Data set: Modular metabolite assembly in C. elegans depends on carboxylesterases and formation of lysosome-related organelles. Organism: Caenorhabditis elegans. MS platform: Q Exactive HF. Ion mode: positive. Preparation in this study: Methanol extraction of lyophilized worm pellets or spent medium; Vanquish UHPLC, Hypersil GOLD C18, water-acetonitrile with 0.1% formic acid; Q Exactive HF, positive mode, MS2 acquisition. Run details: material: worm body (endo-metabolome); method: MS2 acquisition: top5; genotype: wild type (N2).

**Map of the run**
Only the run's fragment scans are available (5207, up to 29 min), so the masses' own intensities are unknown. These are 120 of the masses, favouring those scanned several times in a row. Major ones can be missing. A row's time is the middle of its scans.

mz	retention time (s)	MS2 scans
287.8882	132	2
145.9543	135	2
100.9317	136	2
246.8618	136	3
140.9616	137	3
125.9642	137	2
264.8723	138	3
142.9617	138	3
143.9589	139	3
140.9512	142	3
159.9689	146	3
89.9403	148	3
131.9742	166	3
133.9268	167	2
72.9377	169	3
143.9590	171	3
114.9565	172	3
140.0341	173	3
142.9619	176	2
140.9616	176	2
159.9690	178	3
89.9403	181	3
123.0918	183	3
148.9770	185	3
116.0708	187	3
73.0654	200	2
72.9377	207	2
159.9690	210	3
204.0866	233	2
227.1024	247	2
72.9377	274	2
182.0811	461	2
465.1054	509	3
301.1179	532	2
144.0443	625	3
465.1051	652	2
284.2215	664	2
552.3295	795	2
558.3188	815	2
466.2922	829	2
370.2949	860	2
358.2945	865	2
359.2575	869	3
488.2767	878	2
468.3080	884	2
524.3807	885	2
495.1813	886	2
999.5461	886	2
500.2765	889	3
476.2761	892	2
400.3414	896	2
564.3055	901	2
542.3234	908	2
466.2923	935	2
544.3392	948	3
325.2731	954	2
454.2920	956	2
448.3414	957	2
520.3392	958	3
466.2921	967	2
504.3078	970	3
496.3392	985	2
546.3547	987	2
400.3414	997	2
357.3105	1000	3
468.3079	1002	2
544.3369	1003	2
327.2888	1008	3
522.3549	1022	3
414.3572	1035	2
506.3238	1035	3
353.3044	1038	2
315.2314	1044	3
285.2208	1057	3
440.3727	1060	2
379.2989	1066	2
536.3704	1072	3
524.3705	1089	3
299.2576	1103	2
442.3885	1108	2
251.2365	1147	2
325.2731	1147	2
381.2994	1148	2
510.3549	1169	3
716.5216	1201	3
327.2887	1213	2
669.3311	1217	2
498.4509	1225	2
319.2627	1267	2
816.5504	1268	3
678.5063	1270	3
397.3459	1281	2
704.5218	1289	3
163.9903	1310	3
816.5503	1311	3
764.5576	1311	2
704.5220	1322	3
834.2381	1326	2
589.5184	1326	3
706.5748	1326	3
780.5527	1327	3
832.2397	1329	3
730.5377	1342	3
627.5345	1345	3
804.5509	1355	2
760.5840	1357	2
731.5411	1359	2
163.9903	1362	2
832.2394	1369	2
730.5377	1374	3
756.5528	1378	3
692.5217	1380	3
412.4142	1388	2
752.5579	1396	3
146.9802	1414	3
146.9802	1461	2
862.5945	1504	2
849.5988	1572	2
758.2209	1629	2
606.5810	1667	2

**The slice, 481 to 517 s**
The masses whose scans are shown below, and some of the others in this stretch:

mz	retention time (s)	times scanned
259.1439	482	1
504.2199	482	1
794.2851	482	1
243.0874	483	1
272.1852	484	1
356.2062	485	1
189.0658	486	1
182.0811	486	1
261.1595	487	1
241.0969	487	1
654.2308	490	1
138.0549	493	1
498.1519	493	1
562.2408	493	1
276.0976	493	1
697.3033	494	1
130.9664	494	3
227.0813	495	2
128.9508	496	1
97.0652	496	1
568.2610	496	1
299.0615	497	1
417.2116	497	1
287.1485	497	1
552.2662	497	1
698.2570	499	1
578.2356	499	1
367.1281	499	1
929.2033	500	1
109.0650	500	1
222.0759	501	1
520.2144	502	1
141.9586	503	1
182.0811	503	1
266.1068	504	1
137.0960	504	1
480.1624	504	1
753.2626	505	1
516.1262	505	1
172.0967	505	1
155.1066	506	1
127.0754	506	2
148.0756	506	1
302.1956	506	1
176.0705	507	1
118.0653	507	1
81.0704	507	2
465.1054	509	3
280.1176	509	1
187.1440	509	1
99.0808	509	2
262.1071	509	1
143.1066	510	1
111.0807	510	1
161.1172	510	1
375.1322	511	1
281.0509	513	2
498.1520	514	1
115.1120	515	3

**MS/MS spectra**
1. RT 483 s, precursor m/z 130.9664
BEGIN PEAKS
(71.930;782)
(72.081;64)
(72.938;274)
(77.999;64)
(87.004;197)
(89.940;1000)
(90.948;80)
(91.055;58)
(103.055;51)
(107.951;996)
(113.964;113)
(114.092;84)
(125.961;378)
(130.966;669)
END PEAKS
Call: Reads as inorganic or metal-containing ion.

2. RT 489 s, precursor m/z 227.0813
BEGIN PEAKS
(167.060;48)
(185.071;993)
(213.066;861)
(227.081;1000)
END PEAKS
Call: [M+H]+ of C13H10N2O2; best candidate, uncertain: methyl 9H-pyrido[3,4-b]indole-3-carboxylate, COC(=O)c1cc2c(cn1)[nH]c1ccccc12.
Peak assignments: m/z 227.081 C13H11N2O2+ precursor; m/z 213.066 C12H9N2O2+; m/z 185.071 C11H9N2O+
Candidates for C13H10N2O2 [M+H]+, with the chance of each: methyl 9H-pyrido[3,4-b]indole-3-carboxylate, COC(=O)c1cc2c(cn1)[nH]c1ccccc12, p=0.63; COC(=O)c1nccc2c1[nH]c1ccccc12, p=0.12; something else, p=0.25

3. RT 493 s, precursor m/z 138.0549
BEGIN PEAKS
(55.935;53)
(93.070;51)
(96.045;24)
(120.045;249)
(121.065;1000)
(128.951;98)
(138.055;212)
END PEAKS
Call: Ion formula C7H8NO2+; adduct and structure open. Much of the strong signal is not assigned to this ion.

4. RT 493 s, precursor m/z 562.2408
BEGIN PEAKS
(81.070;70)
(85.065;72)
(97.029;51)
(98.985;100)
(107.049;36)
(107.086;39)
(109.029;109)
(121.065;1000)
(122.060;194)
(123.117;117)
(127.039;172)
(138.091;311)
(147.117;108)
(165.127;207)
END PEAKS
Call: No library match. No confident formula. By mass alone: 127.039 C6H7O3+, 123.117 C9H15+, 122.060 C7H8NO+, 121.065 C8H9O+, 109.029 C6H5O2+, 97.029 C5H5O2+, 85.065 C5H9O+, 81.070 C6H9+.

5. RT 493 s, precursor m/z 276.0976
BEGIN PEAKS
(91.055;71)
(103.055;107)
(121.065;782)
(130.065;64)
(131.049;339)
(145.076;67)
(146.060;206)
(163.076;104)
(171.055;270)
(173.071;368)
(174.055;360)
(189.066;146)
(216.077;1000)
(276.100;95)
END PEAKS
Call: Ion C13H14N3O4+, likely [M+H]+ of C13H13N3O4; structure open. Class: Carboxylic acids and derivatives.
Peak assignments: m/z 276.100 C13H14N3O4+ precursor; m/z 216.077 C11H10N3O2+; m/z 189.066 C10H9N2O2+; m/z 174.055 C10H8NO2+; m/z 173.071 C10H9N2O+; m/z 171.055 C10H7N2O+; m/z 163.076 C10H11O2+; m/z 146.060 C9H8NO+; m/z 145.076 C9H9N2+; m/z 131.049 C9H7O+; m/z 130.065 C9H8N+; m/z 121.065 C8H9O+; m/z 103.055 C8H7+; m/z 91.055 C7H7+

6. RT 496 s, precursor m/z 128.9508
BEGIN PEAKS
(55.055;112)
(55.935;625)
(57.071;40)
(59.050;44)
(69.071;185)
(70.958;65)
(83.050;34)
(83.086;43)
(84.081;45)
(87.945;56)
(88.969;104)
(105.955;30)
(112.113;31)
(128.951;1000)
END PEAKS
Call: Reads as inorganic or metal-containing ion.

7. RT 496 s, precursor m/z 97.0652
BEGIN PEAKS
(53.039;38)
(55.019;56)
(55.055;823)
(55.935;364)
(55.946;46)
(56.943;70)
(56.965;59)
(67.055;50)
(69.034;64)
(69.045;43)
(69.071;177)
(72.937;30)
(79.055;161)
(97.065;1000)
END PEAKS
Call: Best ion formula, uncertain: C6H9O+.
Peak assignments: m/z 97.065 C6H9O+ precursor; m/z 79.055 C6H7+; m/z 69.071 C5H9+; m/z 69.034 C4H5O+; m/z 67.055 C5H7+; m/z 55.055 C4H7+; m/z 55.019 C3H3O+; m/z 53.039 C4H5+

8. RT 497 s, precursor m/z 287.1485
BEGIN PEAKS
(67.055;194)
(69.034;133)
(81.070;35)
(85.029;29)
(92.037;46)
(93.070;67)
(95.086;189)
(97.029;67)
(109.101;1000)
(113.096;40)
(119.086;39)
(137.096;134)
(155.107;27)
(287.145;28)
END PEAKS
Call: Ion formula C14H23O6+; adduct and structure open.
Peak assignments: m/z 137.096 C9H13O+; m/z 109.101 C8H13+; m/z 97.029 C5H5O2+; m/z 95.086 C7H11+; m/z 93.070 C7H9+; m/z 69.034 C4H5O+; m/z 67.055 C5H7+

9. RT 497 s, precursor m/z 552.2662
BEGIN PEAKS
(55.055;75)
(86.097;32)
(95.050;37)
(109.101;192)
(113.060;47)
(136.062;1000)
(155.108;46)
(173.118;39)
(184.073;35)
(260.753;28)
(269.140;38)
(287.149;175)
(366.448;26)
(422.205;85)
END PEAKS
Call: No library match. Tentative formulas, best first: C25H38N5O9+, score 0.12. By mass alone: 136.062 C5H6N5+, 109.101 C8H13+. Possible markers: 136.062 (protonated adenine).

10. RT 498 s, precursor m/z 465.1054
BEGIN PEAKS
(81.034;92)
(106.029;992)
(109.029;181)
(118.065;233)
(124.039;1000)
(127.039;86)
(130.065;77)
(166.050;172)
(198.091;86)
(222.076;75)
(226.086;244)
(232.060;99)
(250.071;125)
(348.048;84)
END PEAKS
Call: [M+H]+ of C20H21N2O9P; a weak lead is O=C(OCC1OC(n2ccc3ccccc32)C(O)C(OP(=O)(O)O)C1O)c1cccnc1 or something close to it.
Peak assignments: m/z 232.060 C12H10NO4+; m/z 226.086 C14H12NO2+; m/z 222.076 C11H12NO4+; m/z 198.091 C13H12NO+; m/z 166.050 C8H8NO3+; m/z 130.065 C9H8N+; m/z 127.039 C6H7O3+; m/z 124.039 C6H6NO2+; m/z 118.065 C8H8N+; m/z 109.029 C6H5O2+; m/z 106.029 C6H4NO+; m/z 81.034 C5H5O+
Candidates for C20H21N2O9P [M+H]+, with the chance of each: O=C(OCC1OC(n2ccc3ccccc32)C(O)C(OP(=O)(O)O)C1O)c1cccnc1, p=0.40; something else, p=0.60

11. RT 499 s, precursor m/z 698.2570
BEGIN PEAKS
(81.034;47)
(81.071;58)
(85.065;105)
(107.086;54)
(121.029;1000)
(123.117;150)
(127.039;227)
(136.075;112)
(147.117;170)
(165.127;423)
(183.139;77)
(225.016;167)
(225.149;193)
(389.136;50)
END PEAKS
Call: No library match. No confident formula. By mass alone: 127.039 C6H7O3+, 123.117 C9H15+, 107.086 C8H11+, 85.065 C5H9O+.

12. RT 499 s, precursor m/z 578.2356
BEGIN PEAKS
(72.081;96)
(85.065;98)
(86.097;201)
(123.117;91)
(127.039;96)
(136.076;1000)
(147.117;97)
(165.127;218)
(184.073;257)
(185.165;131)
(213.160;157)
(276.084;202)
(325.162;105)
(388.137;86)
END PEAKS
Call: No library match. No confident formula. By mass alone: 147.117 C11H15+, 136.076 C8H10NO+, 123.117 C9H15+, 86.097 C5H12N+, 85.065 C5H9O+, 72.081 C4H10N+. Possible markers: 136.076 (tyrosine immonium).

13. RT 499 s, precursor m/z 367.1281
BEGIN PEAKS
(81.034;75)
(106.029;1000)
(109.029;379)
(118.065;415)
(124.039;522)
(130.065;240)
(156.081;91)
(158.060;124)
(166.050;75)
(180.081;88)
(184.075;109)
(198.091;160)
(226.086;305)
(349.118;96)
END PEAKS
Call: Ion C20H19N2O5+, likely [M+H]+ of C20H18N2O5; structure open.
Peak assignments: m/z 226.086 C14H12NO2+; m/z 198.091 C13H12NO+; m/z 180.081 C13H10N+; m/z 166.050 C8H8NO3+; m/z 158.060 C10H8NO+; m/z 156.081 C11H10N+; m/z 130.065 C9H8N+; m/z 124.039 C6H6NO2+; m/z 118.065 C8H8N+; m/z 109.029 C6H5O2+; m/z 106.029 C6H4NO+; m/z 81.034 C5H5O+

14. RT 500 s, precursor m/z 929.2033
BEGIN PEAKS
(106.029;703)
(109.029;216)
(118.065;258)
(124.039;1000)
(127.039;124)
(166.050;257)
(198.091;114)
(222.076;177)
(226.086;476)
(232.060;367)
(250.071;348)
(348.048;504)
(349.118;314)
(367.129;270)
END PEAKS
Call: [2M+H]+ of C20H21N2O9P; best candidate, uncertain: O=C(OCC1OC(n2ccc3ccccc32)C(O)C(OP(=O)(O)O)C1O)c1cccnc1. This ion alone may not settle the call.
Peak assignments: m/z 226.086 C14H12NO2+; m/z 222.076 C9H10N4O3+•; m/z 198.091 C13H12NO+; m/z 166.050 C8H8NO3+; m/z 127.039 C6H7O3+; m/z 124.039 C6H6NO2+; m/z 118.065 C8H8N+; m/z 109.029 C6H5O2+; m/z 106.029 C6H4NO+

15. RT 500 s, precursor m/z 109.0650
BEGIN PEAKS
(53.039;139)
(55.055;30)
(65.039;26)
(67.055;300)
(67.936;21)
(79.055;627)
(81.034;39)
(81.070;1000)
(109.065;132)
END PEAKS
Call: Ion formula C7H9O+; adduct and structure open.
Peak assignments: m/z 109.065 C7H9O+ precursor; m/z 81.070 C6H9+; m/z 79.055 C6H7+; m/z 67.055 C5H7+; m/z 53.039 C4H5+

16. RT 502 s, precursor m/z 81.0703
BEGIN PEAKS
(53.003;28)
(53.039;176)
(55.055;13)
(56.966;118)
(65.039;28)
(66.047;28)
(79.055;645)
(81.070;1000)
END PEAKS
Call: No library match. No confident formula. Precursor loses C2H4 to 53.039. By mass alone: 79.055 C6H7+.

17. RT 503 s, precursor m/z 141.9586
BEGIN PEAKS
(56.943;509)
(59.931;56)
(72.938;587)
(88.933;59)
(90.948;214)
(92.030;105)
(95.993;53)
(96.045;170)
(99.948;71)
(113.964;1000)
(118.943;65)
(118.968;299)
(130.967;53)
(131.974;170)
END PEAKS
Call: Reads as inorganic or metal-containing ion.

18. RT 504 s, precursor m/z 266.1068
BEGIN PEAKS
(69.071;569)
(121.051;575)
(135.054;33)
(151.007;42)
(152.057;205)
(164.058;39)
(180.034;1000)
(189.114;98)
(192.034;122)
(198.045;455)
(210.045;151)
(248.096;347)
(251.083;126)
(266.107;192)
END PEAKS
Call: Ion C11H16N5OS+, likely [M+H]+ of C11H15N5OS; structure open.
Peak assignments: m/z 266.107 C11H16N5OS+ precursor; m/z 248.096 C11H14N5S+; m/z 210.045 C7H8N5OS+; m/z 198.045 C6H8N5OS+; m/z 192.034 C7H6N5S+; m/z 189.114 C10H13N4+; m/z 180.034 C6H6N5S+; m/z 152.057 C5H6N5O+; m/z 151.007 C5H3N4S+; m/z 121.051 C5H5N4+; m/z 69.071 C5H9+
Candidates for C11H15N5OS [M+H]+, with the chance of each: CC(C)=CCNc1nc(S(C)=O)nc2nc[nH]c12 (in silico), p=0.21; something else, p=0.79

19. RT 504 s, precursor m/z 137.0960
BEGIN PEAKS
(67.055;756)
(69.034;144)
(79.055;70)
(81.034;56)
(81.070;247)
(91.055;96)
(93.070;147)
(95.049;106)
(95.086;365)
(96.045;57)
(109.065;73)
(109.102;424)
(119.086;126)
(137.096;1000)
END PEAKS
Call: Ion formula C9H13O+; adduct and structure open.
Peak assignments: m/z 137.096 C9H13O+ precursor; m/z 119.086 C9H11+; m/z 109.102 C8H13+; m/z 109.065 C7H9O+; m/z 95.086 C7H11+; m/z 95.049 C6H7O+; m/z 93.070 C7H9+; m/z 91.055 C7H7+; m/z 81.070 C6H9+; m/z 81.034 C5H5O+; m/z 79.055 C6H7+; m/z 69.034 C4H5O+; m/z 67.055 C5H7+

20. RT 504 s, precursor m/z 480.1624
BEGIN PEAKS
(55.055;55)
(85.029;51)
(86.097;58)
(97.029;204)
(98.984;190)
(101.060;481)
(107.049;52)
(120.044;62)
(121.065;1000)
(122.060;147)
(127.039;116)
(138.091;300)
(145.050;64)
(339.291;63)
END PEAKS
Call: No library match. Tentative formulas, best first: C24H27NNaO8+, score 0.33. By mass alone: 145.050 C6H9O4+, 127.039 C6H7O3+, 122.060 C7H8NO+, 121.065 C8H9O+, 120.044 C7H6NO+, 107.049 C7H7O+, 101.060 C5H9O2+, 97.029 C5H5O2+, 86.097 C5H12N+, 85.029 C4H5O2+, 55.055 C4H7+.

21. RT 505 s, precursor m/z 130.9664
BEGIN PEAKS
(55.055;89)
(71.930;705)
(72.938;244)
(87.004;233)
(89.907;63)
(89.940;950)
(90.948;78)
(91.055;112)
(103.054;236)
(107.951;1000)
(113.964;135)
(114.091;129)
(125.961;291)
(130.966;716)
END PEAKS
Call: Reads as inorganic or metal-containing ion.

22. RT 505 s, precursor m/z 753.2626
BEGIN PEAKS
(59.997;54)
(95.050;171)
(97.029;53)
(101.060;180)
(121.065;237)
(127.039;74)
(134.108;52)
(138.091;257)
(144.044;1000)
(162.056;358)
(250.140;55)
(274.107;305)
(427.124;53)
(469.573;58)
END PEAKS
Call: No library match. Tentative formulas, best first: C27H46N4NaO19+, score 0.10. By mass alone: 144.044 C9H6NO+, 127.039 C6H7O3+, 121.065 C8H9O+, 101.060 C5H9O2+, 97.029 C5H5O2+, 95.050 C6H7O+.

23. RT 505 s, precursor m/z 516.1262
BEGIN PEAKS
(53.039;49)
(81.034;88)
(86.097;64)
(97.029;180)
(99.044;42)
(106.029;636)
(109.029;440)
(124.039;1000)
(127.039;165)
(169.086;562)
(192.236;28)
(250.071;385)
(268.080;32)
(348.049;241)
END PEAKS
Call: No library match. No confident formula. By mass alone: 127.039 C6H7O3+, 124.039 C6H6NO2+, 109.029 C6H5O2+, 97.029 C5H5O2+, 86.097 C5H12N+, 81.034 C5H5O+.

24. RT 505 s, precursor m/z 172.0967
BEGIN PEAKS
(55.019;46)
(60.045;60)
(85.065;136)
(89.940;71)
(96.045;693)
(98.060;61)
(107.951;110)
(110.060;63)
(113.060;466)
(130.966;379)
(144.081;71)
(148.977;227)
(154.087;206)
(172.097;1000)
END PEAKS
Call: Best ion formula, uncertain: C8H14NO3+.
Peak assignments: m/z 172.097 C8H14NO3+ precursor; m/z 154.087 C8H12NO2+; m/z 113.060 C6H9O2+; m/z 110.060 C6H8NO+; m/z 98.060 C5H8NO+; m/z 96.045 C5H6NO+; m/z 85.065 C5H9O+; m/z 60.045 C2H6NO+; m/z 55.019 C3H3O+

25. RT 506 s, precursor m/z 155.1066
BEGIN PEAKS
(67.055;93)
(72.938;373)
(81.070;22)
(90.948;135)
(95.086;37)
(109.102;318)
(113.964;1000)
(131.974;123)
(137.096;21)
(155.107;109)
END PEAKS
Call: Ion C9H15O2+, likely [M+H]+ of C9H14O2; structure open. Much of the strong signal is not assigned to this ion.

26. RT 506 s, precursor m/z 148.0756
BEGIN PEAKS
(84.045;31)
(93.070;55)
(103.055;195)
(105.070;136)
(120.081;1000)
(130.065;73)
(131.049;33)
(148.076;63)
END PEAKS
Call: Ion formula C9H10NO+; adduct and structure open.
Peak assignments: m/z 148.076 C9H10NO+ precursor; m/z 130.065 C9H8N+; m/z 120.081 C8H10N+; m/z 105.070 C8H9+; m/z 103.055 C8H7+; m/z 93.070 C7H9+

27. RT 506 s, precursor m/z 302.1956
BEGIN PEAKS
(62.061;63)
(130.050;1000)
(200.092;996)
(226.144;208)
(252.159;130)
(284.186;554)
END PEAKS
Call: Ion C15H28NO5+, likely [M+H]+ of C15H27NO5; structure open.
Peak assignments: m/z 284.186 C15H26NO4+; m/z 226.144 C12H20NO3+; m/z 200.092 C9H14NO4+; m/z 130.050 C5H8NO3+; m/z 62.061 C2H8NO+
Candidates for C15H27NO5 [M+H]+, with the chance of each: Glu-C10:0, CCCCCCCCCC(=O)NC(CCC(=O)O)C(=O)O, p=0.11; something else, p=0.89

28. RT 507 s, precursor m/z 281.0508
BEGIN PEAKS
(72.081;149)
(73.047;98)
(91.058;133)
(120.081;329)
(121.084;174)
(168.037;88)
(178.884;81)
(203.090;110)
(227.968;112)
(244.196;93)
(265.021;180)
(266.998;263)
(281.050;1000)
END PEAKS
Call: Reads as siloxane background ion. This scan alone may not settle the call.

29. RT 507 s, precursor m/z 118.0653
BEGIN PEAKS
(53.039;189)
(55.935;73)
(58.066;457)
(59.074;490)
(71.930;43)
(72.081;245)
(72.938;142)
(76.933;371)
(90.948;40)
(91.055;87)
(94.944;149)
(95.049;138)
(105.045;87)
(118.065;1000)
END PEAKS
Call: Ion formula C8H8N+; adduct and structure open.

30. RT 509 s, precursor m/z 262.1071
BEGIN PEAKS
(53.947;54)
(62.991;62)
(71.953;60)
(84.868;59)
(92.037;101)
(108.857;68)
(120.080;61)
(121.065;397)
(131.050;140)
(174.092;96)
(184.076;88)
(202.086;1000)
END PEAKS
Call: Best ion formula, uncertain: C14H16NO4+.
Peak assignments: m/z 202.086 C12H12NO2+; m/z 184.076 C12H10NO+; m/z 174.092 C11H12NO+; m/z 131.050 C9H7O+; m/z 121.065 C8H9O+; m/z 120.080 C8H10N+
Candidates for C14H15NO4 [M+H]+, with the chance of each: [1-methyl-2-oxo-3-(2-oxopropyl)indol-3-yl] acetate, CC(=O)CC1(OC(C)=O)C(=O)N(C)c2ccccc21, p=0.10; something else, p=0.90

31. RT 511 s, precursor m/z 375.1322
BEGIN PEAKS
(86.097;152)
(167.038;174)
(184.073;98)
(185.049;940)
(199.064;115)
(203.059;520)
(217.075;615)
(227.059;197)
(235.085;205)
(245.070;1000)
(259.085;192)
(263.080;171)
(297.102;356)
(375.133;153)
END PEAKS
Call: Reads as metal adduct ion.

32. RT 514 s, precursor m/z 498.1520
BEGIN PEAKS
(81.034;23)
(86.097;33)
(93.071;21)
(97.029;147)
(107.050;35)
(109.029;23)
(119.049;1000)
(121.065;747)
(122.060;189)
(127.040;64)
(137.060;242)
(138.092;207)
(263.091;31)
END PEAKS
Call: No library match. Tentative formulas, best first: C27H25NNaO7+, score 0.65; C24H29KNO8+, score 0.12. Top candidate: [M+Na]+ of C27H25NO7. Under C27H25NNaO7+: fragments: 138.092 C8H12NO+, 137.060 C8H9O2+, 127.040 C6H7O3+, 122.060 C7H8NO+, 121.065 C8H9O+, 119.049 C8H7O+, 97.029 C5H5O2+.

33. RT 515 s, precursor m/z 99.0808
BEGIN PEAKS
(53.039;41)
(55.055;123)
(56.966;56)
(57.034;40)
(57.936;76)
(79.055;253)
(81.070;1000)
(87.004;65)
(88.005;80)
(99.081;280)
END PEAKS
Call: Ion C6H11O+, likely [M+H]+ of C6H10O; structure open.
Peak assignments: m/z 99.081 C6H11O+ precursor; m/z 81.070 C6H9+; m/z 57.034 C3H5O+; m/z 55.055 C4H7+; m/z 53.039 C4H5+
Candidates for C6H10O [M+H]+, with the chance of each: Cyclohexanone, O=C1CCCCC1, p=0.10; something else, p=0.90

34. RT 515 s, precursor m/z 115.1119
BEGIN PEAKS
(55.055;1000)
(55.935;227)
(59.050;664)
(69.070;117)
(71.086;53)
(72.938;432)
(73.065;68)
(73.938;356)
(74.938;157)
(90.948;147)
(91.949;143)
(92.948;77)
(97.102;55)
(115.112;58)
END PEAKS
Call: Ion C7H15O+, likely [M+H]+ of C7H14O; structure open.
Peak assignments: m/z 115.112 C7H15O+ precursor; m/z 97.102 C7H13+; m/z 73.065 C4H9O+; m/z 71.086 C5H11+; m/z 69.070 C5H9+; m/z 59.050 C3H7O+; m/z 55.055 C4H7+
Candidates for C7H14O [M+H]+, with the chance of each: 5-Methyl-2-hexanone, CC(=O)CCC(C)C, p=0.20; Heptanal, CCCCCCC=O, p=0.09; 4-methyl-2-hexanone, CCC(C)CC(C)=O, p=0.06; 3-Heptanone, CCCCC(=O)CC, p=0.05; 5-Methylhexan-3-one, CCC(=O)CC(C)C, p=0.03; something else, p=0.57

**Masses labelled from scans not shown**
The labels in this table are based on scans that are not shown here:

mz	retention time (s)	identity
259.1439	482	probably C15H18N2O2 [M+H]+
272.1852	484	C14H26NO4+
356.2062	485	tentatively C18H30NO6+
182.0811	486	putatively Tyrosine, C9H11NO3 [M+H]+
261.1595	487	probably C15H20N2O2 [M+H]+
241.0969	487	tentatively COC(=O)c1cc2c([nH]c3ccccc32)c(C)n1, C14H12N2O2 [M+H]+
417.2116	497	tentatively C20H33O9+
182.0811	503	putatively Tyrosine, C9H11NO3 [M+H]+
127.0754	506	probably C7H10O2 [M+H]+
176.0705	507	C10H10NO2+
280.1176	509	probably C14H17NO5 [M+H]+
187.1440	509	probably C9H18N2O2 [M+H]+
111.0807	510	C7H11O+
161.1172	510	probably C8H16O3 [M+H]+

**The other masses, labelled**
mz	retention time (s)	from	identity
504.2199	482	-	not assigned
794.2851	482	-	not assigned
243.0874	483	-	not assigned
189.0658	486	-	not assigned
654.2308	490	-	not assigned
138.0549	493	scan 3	probably C7H8NO2+ (the spectrum may be mixed)
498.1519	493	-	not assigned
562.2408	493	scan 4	not assigned
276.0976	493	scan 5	probably C13H13N3O4 [M+H]+
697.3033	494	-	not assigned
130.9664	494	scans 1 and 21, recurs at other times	probably an inorganic or metal-containing ion (perhaps background, or a peak's tail)
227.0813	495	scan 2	tentatively methyl 9H-pyrido[3,4-b]indole-3-carboxylate, C13H10N2O2 [M+H]+
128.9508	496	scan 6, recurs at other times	probably an inorganic or metal-containing ion (perhaps background, or a peak's tail)
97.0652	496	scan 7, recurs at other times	tentatively C6H9O+ (perhaps background, or a peak's tail)
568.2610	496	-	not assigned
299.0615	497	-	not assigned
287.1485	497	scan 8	C14H23O6+
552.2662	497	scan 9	not assigned
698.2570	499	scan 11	not assigned
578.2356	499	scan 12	not assigned
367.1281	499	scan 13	probably C20H18N2O5 [M+H]+
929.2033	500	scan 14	tentatively O=C(OCC1OC(n2ccc3ccccc32)C(O)C(OP(=O)(O)O)C1O)c1cccnc1, C20H21N2O9P [2M+H]+
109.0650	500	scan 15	C7H9O+
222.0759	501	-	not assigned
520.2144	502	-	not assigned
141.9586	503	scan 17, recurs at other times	probably an inorganic or metal-containing ion (perhaps background, or a peak's tail)
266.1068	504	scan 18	probably C11H15N5OS [M+H]+
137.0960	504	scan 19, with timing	probably [M+H-H2O]+ of the molecule that gives 155.1066 (C9H14O2)
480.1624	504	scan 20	not assigned
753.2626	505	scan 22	not assigned
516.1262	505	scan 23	not assigned
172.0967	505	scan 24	tentatively C8H14NO3+
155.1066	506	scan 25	probably C9H14O2 [M+H]+ (the spectrum may be mixed)
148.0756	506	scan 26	C9H10NO+
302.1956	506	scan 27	probably C15H27NO5 [M+H]+
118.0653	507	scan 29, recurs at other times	probably C8H8N+ (perhaps background, or a peak's tail)
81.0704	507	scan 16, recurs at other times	not assigned (perhaps background, or a peak's tail)
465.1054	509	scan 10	tentatively O=C(OCC1OC(n2ccc3ccccc32)C(O)C(OP(=O)(O)O)C1O)c1cccnc1 or an isomer, C20H21N2O9P [M+H]+
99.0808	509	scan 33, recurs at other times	probably C6H10O [M+H]+ (perhaps background, or a peak's tail)
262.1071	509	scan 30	tentatively C14H16NO4+
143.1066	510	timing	probably [M+H-H2O]+ of the molecule that gives 161.1172 (C8H16O3)
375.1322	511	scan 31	probably a metal adduct ion
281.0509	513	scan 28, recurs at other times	probably a siloxane background ion (perhaps background, or a peak's tail)
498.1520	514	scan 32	not assigned
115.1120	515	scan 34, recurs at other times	probably C7H14O [M+H]+ (perhaps background, or a peak's tail)

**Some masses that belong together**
- At 506 s, 2 masses probably come from one molecule, C9H14O2: 155.1066 [M+H]+ and 137.0960 [M+H-H2O]+.
- At 510 s, 2 masses probably come from one molecule, C8H16O3: 161.1172 [M+H]+ and 143.1066 [M+H-H2O]+.